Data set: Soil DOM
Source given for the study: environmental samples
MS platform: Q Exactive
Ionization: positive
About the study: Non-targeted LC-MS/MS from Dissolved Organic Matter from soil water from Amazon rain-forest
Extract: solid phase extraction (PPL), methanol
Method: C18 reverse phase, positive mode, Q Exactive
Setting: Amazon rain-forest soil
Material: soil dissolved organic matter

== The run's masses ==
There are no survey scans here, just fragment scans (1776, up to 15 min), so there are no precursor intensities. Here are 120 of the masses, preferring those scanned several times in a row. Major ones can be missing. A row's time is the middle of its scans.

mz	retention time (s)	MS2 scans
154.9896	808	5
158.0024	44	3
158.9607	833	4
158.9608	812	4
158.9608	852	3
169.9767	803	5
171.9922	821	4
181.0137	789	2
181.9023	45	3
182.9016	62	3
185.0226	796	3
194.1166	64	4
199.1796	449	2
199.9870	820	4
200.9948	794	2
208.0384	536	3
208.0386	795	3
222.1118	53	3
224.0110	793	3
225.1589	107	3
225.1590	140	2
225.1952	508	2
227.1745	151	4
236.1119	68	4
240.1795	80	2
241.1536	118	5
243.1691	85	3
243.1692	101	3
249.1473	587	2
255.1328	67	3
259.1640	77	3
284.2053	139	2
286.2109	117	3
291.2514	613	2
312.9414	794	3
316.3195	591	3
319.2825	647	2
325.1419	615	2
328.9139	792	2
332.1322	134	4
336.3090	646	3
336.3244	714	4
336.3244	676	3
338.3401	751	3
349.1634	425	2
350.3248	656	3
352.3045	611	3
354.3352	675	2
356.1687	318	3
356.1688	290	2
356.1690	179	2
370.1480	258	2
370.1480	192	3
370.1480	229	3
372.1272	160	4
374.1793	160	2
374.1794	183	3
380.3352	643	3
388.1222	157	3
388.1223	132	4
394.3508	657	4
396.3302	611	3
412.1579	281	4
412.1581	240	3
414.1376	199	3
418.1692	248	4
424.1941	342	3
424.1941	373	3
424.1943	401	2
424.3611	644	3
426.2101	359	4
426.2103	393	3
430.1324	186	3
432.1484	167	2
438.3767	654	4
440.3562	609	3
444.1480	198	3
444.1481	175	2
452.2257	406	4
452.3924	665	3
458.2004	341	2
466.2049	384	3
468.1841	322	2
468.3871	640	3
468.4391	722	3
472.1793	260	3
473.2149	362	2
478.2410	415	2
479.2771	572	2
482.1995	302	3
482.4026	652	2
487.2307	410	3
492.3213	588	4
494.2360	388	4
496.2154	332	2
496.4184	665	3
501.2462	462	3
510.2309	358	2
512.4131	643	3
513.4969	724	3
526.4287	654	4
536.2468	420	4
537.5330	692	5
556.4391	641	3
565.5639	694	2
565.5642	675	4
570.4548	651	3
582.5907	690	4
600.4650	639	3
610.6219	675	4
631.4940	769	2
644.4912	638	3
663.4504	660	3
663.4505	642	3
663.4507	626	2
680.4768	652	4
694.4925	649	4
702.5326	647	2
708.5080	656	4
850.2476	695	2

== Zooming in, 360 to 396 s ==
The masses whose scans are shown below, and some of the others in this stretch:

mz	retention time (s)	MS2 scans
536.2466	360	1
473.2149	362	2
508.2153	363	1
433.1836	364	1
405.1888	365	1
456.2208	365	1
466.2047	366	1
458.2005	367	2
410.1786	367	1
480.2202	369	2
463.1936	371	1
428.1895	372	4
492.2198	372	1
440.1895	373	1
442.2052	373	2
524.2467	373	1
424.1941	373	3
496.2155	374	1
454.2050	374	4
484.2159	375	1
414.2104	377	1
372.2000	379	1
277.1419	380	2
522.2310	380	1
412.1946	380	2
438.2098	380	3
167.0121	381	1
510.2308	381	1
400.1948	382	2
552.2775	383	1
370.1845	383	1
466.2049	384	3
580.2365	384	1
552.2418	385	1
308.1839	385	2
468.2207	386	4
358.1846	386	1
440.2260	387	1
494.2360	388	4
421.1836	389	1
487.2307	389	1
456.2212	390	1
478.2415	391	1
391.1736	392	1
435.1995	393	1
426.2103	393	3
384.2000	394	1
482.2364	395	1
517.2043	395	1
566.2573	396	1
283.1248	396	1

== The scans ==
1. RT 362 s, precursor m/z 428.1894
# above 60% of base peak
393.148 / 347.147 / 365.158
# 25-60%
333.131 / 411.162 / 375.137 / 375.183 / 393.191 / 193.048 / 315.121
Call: C20H30NO9+; most likely C20H26O9 as [M+NH4]+. No structure assigned. (p = 0.93).
Peak assignments: 193.048 C10H9O4+; 315.121 C18H19O5+; 333.131 C18H21O6+; 347.147 C19H23O6+; 365.158 C19H25O7+; 411.162 C20H27O9+

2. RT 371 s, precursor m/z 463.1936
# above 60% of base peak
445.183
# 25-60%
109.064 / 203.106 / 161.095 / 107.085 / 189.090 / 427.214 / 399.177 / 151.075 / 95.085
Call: Ion formula C24H31O9+; adduct and structure open. (p = 0.98).
Peak assignments: 95.085 C7H11+; 107.085 C8H11+; 109.064 C7H9O+; 151.075 C9H11O2+; 161.095 C11H13O+; 189.090 C12H13O2+; 203.106 C13H15O2+; 399.177 C23H27O6+; 445.183 C24H29O8+

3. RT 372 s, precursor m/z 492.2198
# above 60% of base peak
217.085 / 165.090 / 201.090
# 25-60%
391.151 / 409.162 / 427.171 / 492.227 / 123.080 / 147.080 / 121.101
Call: Tentative composition C25H34NO9+. Another ion of the same compound would help confirm this. (p = 0.73).
Peak assignments: 121.101 C9H13+; 123.080 C8H11O+; 147.080 C10H11O+; 165.090 C10H13O2+; 201.090 C13H13O2+; 217.085 C13H13O3+; 391.151 C24H23O5+; 409.162 C24H25O6+; 492.227 C25H34NO9+ precursor

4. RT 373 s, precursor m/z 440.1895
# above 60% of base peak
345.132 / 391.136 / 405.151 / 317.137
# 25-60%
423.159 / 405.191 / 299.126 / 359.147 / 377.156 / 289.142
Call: C21H30NO9+; most likely C21H26O9 as [M+NH4]+. No structure assigned. (p = 0.93).
Peak assignments: 289.142 C17H21O4+; 299.126 C18H19O4+; 317.137 C18H21O5+; 345.132 C19H21O6+; 359.147 C20H23O6+; 377.156 C20H25O7+; 391.136 C20H23O8+; 405.151 C21H25O8+

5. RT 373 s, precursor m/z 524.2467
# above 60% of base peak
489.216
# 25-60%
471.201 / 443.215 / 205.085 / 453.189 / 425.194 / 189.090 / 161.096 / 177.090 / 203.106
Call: Tentative composition C26H38NO10+. (p = 0.54).
Peak assignments: 161.096 C11H13O+; 177.090 C11H13O2+; 189.090 C12H13O2+; 203.106 C13H15O2+; 205.085 C12H13O3+; 425.194 C25H29O6+; 453.189 C26H29O7+; 471.201 C26H31O8+
Possible structures for C26H34O10 [M+NH4]+ (probability): 0.10 limonoic acid, CC1(C)OC(CC(=O)O)C2(CO)C1CC(=O)C1(C)C2CCC(C)(C(O)c2ccoc2)C12OC2C(=O)O; 0.90 not listed

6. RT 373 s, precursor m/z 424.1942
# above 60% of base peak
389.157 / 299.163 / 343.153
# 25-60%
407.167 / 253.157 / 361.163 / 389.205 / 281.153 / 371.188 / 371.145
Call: Ion formula C21H30NO8+; adduct and structure open. Another ion of the same compound would help confirm this. (p = 0.92).
Peak assignments: 253.157 C18H21O+; 281.153 C19H21O2+; 299.163 C19H23O3+; 343.153 C20H23O5+; 361.163 C20H25O6+; 389.157 C21H25O7+; 407.167 C21H27O8+

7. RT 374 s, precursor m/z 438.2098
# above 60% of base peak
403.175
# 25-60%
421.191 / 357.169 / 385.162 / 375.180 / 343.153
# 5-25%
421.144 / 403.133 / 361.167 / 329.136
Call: C22H32NO8+; most likely C22H28O8 as [M+NH4]+. No structure assigned. (p = 0.93).
Peak assignments: 329.136 C19H21O5+; 343.153 C20H23O5+; 357.169 C21H25O5+; 375.180 C21H27O6+; 385.162 C22H25O6+; 403.175 C22H27O7+

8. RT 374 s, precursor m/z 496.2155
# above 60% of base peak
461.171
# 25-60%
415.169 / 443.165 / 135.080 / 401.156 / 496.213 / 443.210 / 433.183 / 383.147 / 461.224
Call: C24H34NO10+; most likely C24H30O10 as [M+NH4]+. No structure assigned. (p = 0.92).
Peak assignments: 135.080 C9H11O+; 383.147 C22H23O6+; 433.183 C23H29O8+; 496.213 C24H34NO10+ precursor

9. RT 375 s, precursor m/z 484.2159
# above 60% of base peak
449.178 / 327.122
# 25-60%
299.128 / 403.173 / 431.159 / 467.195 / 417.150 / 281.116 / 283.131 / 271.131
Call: Ion formula C23H34NO10+; adduct and structure open. This scan alone may not settle the call. (p = 0.97).
Peak assignments: 271.131 C17H19O3+; 403.173 C22H27O7+; 449.178 C23H29O9+

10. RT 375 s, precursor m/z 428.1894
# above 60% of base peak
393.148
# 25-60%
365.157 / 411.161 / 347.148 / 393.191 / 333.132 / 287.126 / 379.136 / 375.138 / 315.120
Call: C20H30NO9+; most likely C20H26O9 as [M+NH4]+. No structure assigned. (p = 0.95).
Peak assignments: 287.126 C17H19O4+; 333.132 C18H21O6+; 347.148 C19H23O6+; 365.157 C19H25O7+; 379.136 C19H23O8+

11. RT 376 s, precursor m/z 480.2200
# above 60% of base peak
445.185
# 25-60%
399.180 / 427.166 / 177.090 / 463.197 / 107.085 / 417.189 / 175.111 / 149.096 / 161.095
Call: Tentative composition C24H34NO9+. (p = 0.86).
Peak assignments: 107.085 C8H11+; 149.096 C10H13O+; 161.095 C11H13O+; 175.111 C12H15O+; 177.090 C11H13O2+; 399.180 C23H27O6+; 417.189 C23H29O7+; 445.185 C24H29O8+

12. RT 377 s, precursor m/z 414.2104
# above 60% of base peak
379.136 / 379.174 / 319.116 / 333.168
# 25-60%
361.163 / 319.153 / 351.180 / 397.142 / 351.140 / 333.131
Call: C20H32NO8+; most likely C20H28O8 as [M+NH4]+. No structure assigned. (p = 0.96).
Peak assignments: 319.116 C17H19O6+; 319.153 C18H23O5+; 333.131 C18H21O6+; 333.168 C19H25O5+; 351.180 C19H27O6+; 361.163 C20H25O6+; 379.174 C20H27O7+

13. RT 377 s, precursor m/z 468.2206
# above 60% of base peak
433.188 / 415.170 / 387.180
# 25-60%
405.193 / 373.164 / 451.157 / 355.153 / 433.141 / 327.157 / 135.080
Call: C23H34NO9+; most likely C23H30O9 as [M+NH4]+. No structure assigned. (p = 0.91).
Peak assignments: 135.080 C9H11O+; 327.157 C20H23O4+; 355.153 C21H23O5+; 373.164 C21H25O6+; 387.180 C22H27O6+

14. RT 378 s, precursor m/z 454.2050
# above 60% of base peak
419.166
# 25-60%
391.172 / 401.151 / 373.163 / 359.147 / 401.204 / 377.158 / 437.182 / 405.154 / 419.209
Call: Ion formula C22H32NO9+; adduct and structure open. (p = 1.00).
Peak assignments: 359.147 C20H23O6+; 373.163 C21H25O6+; 377.158 C20H25O7+; 391.172 C21H27O7+; 401.204 C19H31NO8+•; 405.154 C21H25O8+

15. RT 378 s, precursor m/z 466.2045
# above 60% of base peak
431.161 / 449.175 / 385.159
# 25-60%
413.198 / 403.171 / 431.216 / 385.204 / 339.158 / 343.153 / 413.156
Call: C23H32NO9+; most likely C23H28O9 as [M+NH4]+. No structure assigned. (p = 0.92).
Peak assignments: 339.158 C21H23O4+; 343.153 C20H23O5+

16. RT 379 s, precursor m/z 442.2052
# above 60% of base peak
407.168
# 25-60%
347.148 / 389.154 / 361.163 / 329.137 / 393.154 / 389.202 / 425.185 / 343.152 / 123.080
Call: Ion formula C21H32NO9+; adduct and structure open. (p = 1.00).
Peak assignments: 123.080 C8H11O+; 329.137 C19H21O5+; 343.152 C20H23O5+; 347.148 C19H23O6+; 361.163 C20H25O6+; 389.202 C18H31NO8+•; 393.154 C20H25O8+; 407.168 C21H27O8+

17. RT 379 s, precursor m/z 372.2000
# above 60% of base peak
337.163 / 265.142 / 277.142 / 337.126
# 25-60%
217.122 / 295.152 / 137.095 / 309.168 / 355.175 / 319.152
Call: C18H30NO7+; most likely C18H26O7 as [M+NH4]+. No structure assigned. (p = 0.99).
Peak assignments: 137.095 C9H13O+; 265.142 C15H21O4+; 277.142 C16H21O4+; 295.152 C16H23O5+; 309.168 C17H25O5+; 319.152 C18H23O5+; 337.163 C18H25O6+; 355.175 C18H27O7+

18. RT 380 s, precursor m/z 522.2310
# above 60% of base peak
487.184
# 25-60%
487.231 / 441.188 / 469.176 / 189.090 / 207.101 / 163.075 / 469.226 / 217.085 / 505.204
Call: Tentative composition C26H36NO10+. (p = 0.78).
Peak assignments: 163.075 C10H11O2+; 189.090 C12H13O2+; 207.101 C12H15O3+; 217.085 C13H13O3+; 441.188 C25H29O7+; 505.204 C26H33O10+

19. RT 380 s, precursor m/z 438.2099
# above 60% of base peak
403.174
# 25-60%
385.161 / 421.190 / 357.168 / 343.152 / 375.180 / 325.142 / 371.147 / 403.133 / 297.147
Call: C22H32NO8+; most likely C22H28O8 as [M+NH4]+. No structure assigned. (p = 0.93).
Peak assignments: 297.147 C19H21O3+; 325.142 C20H21O4+; 343.152 C20H23O5+; 357.168 C21H25O5+; 371.147 C21H23O6+; 375.180 C21H27O6+; 403.174 C22H27O7+

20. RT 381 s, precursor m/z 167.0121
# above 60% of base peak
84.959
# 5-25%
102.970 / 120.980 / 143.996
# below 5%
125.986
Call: Likely inorganic or metal-containing ion. (p = 0.80)

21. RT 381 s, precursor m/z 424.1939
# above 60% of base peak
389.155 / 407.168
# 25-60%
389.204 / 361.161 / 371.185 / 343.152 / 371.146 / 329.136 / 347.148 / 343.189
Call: C21H30NO8+; most likely C21H26O8 as [M+NH4]+. No structure assigned. (p = 0.91).
Peak assignments: 329.136 C19H21O5+; 343.152 C20H23O5+; 347.148 C19H23O6+; 371.146 C21H23O6+; 407.168 C21H27O8+

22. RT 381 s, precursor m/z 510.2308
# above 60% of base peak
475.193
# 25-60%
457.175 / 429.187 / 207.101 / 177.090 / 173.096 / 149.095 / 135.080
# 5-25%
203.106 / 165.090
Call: Tentative composition C25H36NO10+. (p = 0.82).
Peak assignments: 135.080 C9H11O+; 149.095 C10H13O+; 165.090 C10H13O2+; 173.096 C12H13O+; 177.090 C11H13O2+; 203.106 C13H15O2+; 207.101 C12H15O3+; 429.187 C24H29O7+; 475.193 C25H31O9+

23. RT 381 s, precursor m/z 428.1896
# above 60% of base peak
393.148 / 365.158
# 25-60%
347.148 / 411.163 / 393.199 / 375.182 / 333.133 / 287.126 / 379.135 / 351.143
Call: C20H30NO9+; most likely C20H26O9 as [M+NH4]+. No structure assigned. (p = 0.92).
Peak assignments: 287.126 C17H19O4+; 333.133 C18H21O6+; 347.148 C19H23O6+; 351.143 C18H23O7+; 365.158 C19H25O7+; 411.163 C20H27O9+

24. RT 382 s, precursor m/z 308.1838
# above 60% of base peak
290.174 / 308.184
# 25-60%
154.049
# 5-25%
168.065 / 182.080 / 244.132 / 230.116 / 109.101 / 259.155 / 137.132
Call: C17H26NO4+; most likely C17H25NO4 as [M+H]+. No structure assigned. (p = 0.99).
Peak assignments: 109.101 C8H13+; 137.132 C10H17+; 154.049 C7H8NO3+; 168.065 C8H10NO3+; 182.080 C9H12NO3+; 230.116 C14H16NO2+; 244.132 C15H18NO2+; 290.174 C17H24NO3+; 308.184 C17H26NO4+ precursor

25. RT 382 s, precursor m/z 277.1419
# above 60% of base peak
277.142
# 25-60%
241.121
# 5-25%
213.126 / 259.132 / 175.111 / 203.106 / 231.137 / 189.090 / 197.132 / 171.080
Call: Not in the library, but it fragments like 14-Hydroxy-Parthenolide (C=C1C(=O)OC2C1CCC(CO)=CCCC1(C)OC21) offset by +12.0000 = +C. So [M+H]+ of C16H20O4. Treat the relationship as a lead only.
Peak assignments: 171.080 C12H11O+; 175.111 C12H15O+; 189.090 C12H13O2+; 213.126 C15H17O+; 231.137 C15H19O2+; 241.121 C16H17O2+; 259.132 C16H19O3+; 277.142 C16H21O4+ precursor

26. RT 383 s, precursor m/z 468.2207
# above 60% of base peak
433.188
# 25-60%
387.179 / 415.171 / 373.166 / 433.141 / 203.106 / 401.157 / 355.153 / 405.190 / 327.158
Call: C23H34NO9+; most likely C23H30O9 as [M+NH4]+. No structure assigned. (p = 0.91).
Peak assignments: 203.106 C13H15O2+; 327.158 C20H23O4+; 355.153 C21H23O5+; 387.179 C22H27O6+; 401.157 C22H25O7+; 405.190 C22H29O7+

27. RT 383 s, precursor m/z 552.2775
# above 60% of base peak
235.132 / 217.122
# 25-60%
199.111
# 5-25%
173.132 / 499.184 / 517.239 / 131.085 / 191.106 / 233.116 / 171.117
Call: Tentative composition C28H42NO10+. (p = 0.81).
Peak assignments: 131.085 C10H11+; 171.117 C13H15+; 173.132 C13H17+; 191.106 C12H15O2+; 199.111 C14H15O+; 217.122 C14H17O2+; 233.116 C14H17O3+; 235.132 C14H19O3+; 517.239 C28H37O9+

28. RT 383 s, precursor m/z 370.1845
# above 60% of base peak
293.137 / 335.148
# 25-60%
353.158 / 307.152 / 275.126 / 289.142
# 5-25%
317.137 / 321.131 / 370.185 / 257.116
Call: C18H28NO7+; most likely C18H24O7 as [M+NH4]+. No structure assigned. (p = 0.96).
Peak assignments: 257.116 C16H17O3+; 275.126 C16H19O4+; 289.142 C17H21O4+; 293.137 C16H21O5+; 307.152 C17H23O5+; 317.137 C18H21O5+; 321.131 C17H21O6+; 335.148 C18H23O6+; 353.158 C18H25O7+; 370.185 C18H28NO7+ precursor

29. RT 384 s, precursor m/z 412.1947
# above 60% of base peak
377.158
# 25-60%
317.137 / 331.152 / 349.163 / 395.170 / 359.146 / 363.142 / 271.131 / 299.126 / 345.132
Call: C20H30NO8+; most likely C20H26O8 as [M+NH4]+. No structure assigned. (p = 0.94).
Peak assignments: 271.131 C17H19O3+; 299.126 C18H19O4+; 317.137 C18H21O5+; 331.152 C19H23O5+; 345.132 C19H21O6+; 349.163 C19H25O6+; 363.142 C19H23O7+; 377.158 C20H25O7+; 395.170 C20H27O8+

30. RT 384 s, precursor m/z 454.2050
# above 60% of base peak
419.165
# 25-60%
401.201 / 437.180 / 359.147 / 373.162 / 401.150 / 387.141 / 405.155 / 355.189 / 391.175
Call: C22H32NO9+; most likely C22H28O9 as [M+NH4]+. No structure assigned. (p = 0.95).
Peak assignments: 359.147 C20H23O6+; 373.162 C21H25O6+; 387.141 C21H23O7+; 391.175 C21H27O7+; 437.180 C22H29O9+

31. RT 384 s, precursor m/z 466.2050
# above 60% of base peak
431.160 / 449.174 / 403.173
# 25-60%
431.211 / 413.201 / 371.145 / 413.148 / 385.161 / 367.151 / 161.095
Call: Ion formula C23H32NO9+; adduct and structure open. (p = 0.98).
Peak assignments: 161.095 C11H13O+; 367.151 C22H23O5+; 385.161 C22H25O6+; 403.173 C22H27O7+; 413.201 C20H31NO8+•

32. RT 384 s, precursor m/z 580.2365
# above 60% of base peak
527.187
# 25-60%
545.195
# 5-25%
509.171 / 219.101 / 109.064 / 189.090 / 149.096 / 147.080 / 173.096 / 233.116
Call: Tentative composition C28H38NO12+. (p = 0.86).
Peak assignments: 109.064 C7H9O+; 147.080 C10H11O+; 149.096 C10H13O+; 173.096 C12H13O+; 189.090 C12H13O2+; 219.101 C13H15O3+; 233.116 C14H17O3+; 527.187 C28H31O10+

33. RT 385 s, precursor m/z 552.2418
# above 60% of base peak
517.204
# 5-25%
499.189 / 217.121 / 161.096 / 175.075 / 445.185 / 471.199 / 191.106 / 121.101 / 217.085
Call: C27H38NO11+; most likely C27H34O11 as [M+NH4]+. No structure assigned. (p = 0.73).
Peak assignments: 121.101 C9H13+; 161.096 C11H13O+; 175.075 C11H11O2+; 191.106 C12H15O2+; 217.085 C13H13O3+; 217.121 C14H17O2+; 445.185 C24H29O8+; 471.199 C26H31O8+; 517.204 C27H33O10+

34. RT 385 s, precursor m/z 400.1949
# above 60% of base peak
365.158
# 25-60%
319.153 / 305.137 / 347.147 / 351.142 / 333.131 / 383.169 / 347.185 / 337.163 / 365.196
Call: C19H30NO8+; most likely C19H26O8 as [M+NH4]+. No structure assigned. (p = 0.95).
Peak assignments: 305.137 C17H21O5+; 319.153 C18H23O5+; 333.131 C18H21O6+; 337.163 C18H25O6+; 347.147 C19H23O6+; 351.142 C18H23O7+; 365.158 C19H25O7+; 383.169 C19H27O8+

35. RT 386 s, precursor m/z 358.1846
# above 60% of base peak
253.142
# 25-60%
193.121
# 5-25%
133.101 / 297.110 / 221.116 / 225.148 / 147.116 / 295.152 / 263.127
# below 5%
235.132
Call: Tentative composition C17H28NO7+. (p = 0.90).
Peak assignments: 133.101 C10H13+; 147.116 C11H15+; 193.121 C12H17O2+; 221.116 C13H17O3+; 225.148 C13H21O3+; 235.132 C14H19O3+; 253.142 C14H21O4+; 263.127 C15H19O4+; 295.152 C16H23O5+

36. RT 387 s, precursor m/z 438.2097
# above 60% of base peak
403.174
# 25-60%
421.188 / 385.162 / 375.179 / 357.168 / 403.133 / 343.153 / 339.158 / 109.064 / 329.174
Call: C22H32NO8+; most likely C22H28O8 as [M+NH4]+. No structure assigned. (p = 0.91).
Peak assignments: 109.064 C7H9O+; 329.174 C20H25O4+; 339.158 C21H23O4+; 343.153 C20H23O5+; 357.168 C21H25O5+; 375.179 C21H27O6+; 385.162 C22H25O6+; 403.174 C22H27O7+

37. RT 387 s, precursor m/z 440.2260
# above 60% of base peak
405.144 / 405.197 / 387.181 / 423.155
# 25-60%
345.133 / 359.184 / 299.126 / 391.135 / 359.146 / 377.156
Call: C22H34NO8+; most likely C22H30O8 as [M+NH4]+. No structure assigned. (p = 0.95).
Peak assignments: 345.133 C19H21O6+; 359.146 C20H23O6+; 359.184 C21H27O5+

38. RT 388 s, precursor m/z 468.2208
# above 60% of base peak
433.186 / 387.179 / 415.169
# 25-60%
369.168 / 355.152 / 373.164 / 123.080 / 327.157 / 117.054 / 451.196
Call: C23H34NO9+; most likely C23H30O9 as [M+NH4]+. No structure assigned. (p = 0.92).
Peak assignments: 117.054 C5H9O3+; 123.080 C8H11O+; 327.157 C20H23O4+; 355.152 C21H23O5+; 369.168 C22H25O5+; 373.164 C21H25O6+; 387.179 C22H27O6+; 433.186 C23H29O8+; 451.196 C23H31O9+

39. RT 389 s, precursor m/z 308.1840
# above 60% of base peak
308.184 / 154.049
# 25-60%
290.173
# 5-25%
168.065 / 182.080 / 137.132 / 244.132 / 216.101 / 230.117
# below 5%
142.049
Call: C17H26NO4+; most likely C17H25NO4 as [M+H]+. No structure assigned. (p = 0.99).
Peak assignments: 137.132 C10H17+; 142.049 C6H8NO3+; 154.049 C7H8NO3+; 168.065 C8H10NO3+; 182.080 C9H12NO3+; 230.117 C14H16NO2+; 244.132 C15H18NO2+; 290.173 C17H24NO3+; 308.184 C17H26NO4+ precursor

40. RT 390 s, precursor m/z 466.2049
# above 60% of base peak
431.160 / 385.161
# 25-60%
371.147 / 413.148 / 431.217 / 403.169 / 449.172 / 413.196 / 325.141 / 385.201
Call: C23H32NO9+; most likely C23H28O9 as [M+NH4]+. No structure assigned. (p = 0.91).
Peak assignments: 325.141 C20H21O4+; 371.147 C21H23O6+

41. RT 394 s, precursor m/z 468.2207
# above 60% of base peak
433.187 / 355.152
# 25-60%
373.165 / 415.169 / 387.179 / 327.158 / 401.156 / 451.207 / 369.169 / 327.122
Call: C23H34NO9+; most likely C23H30O9 as [M+NH4]+. No structure assigned. (p = 0.96).
Peak assignments: 327.158 C20H23O4+; 355.152 C21H23O5+; 369.169 C22H25O5+; 387.179 C22H27O6+; 401.156 C22H25O7+

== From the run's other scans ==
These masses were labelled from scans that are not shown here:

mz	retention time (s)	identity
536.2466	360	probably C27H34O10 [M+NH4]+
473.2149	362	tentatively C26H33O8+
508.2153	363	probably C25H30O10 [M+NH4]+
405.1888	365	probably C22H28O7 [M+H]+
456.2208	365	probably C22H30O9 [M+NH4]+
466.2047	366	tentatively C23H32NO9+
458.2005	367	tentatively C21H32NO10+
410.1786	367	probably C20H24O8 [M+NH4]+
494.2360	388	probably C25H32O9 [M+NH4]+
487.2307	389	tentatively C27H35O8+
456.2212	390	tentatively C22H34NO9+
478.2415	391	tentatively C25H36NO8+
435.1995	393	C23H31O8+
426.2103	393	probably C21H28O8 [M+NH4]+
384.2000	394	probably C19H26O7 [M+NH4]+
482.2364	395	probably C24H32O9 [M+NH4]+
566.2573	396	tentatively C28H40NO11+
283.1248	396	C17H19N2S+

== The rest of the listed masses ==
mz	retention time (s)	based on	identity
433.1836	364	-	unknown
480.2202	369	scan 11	tentatively C24H34NO9+
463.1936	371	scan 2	C24H31O9+
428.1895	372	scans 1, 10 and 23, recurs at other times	probably C20H26O9 [M+NH4]+ (perhaps background, or a peak's tail)
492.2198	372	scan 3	tentatively C25H34NO9+
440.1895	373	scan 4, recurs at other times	probably C21H26O9 [M+NH4]+ (perhaps background, or a peak's tail)
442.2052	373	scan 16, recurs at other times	C21H32NO9+ (perhaps background, or a peak's tail)
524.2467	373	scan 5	tentatively C26H38NO10+
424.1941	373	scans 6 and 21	probably C21H26O8 [M+NH4]+
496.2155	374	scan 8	probably C24H30O10 [M+NH4]+
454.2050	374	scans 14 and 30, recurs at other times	probably C22H28O9 [M+NH4]+ (perhaps background, or a peak's tail)
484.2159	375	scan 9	probably C23H34NO10+
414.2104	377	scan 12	probably C20H28O8 [M+NH4]+
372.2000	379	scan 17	probably C18H26O7 [M+NH4]+
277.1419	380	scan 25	probably C16H20O4 [M+H]+
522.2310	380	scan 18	tentatively C26H36NO10+
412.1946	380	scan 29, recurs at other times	probably C20H26O8 [M+NH4]+ (perhaps background, or a peak's tail)
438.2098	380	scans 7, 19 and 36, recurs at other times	probably C22H28O8 [M+NH4]+ (perhaps background, or a peak's tail)
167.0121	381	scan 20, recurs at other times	probably an inorganic or metal-containing ion (perhaps background, or a peak's tail)
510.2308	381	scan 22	tentatively C25H36NO10+
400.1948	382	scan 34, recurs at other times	probably C19H26O8 [M+NH4]+ (perhaps background, or a peak's tail)
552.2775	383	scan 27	tentatively C28H42NO10+
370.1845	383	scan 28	probably C18H24O7 [M+NH4]+
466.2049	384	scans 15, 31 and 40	probably C23H28O9 [M+NH4]+
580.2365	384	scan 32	tentatively C28H38NO12+
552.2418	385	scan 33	probably C27H34O11 [M+NH4]+
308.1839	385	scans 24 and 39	probably C17H25NO4 [M+H]+
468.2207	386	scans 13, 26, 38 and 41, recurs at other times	probably C23H30O9 [M+NH4]+ (perhaps background, or a peak's tail)
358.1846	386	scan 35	tentatively C17H28NO7+
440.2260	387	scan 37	probably C22H30O8 [M+NH4]+
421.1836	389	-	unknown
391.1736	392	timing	probably [M+H-H2O]+ of the molecule that gives 426.2103 (C21H28O8)
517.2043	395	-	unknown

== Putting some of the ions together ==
- At 393 s, 2 masses probably come from one molecule, C21H28O8: 426.2103 [M+NH4]+ and 391.1736 [M+H-H2O]+.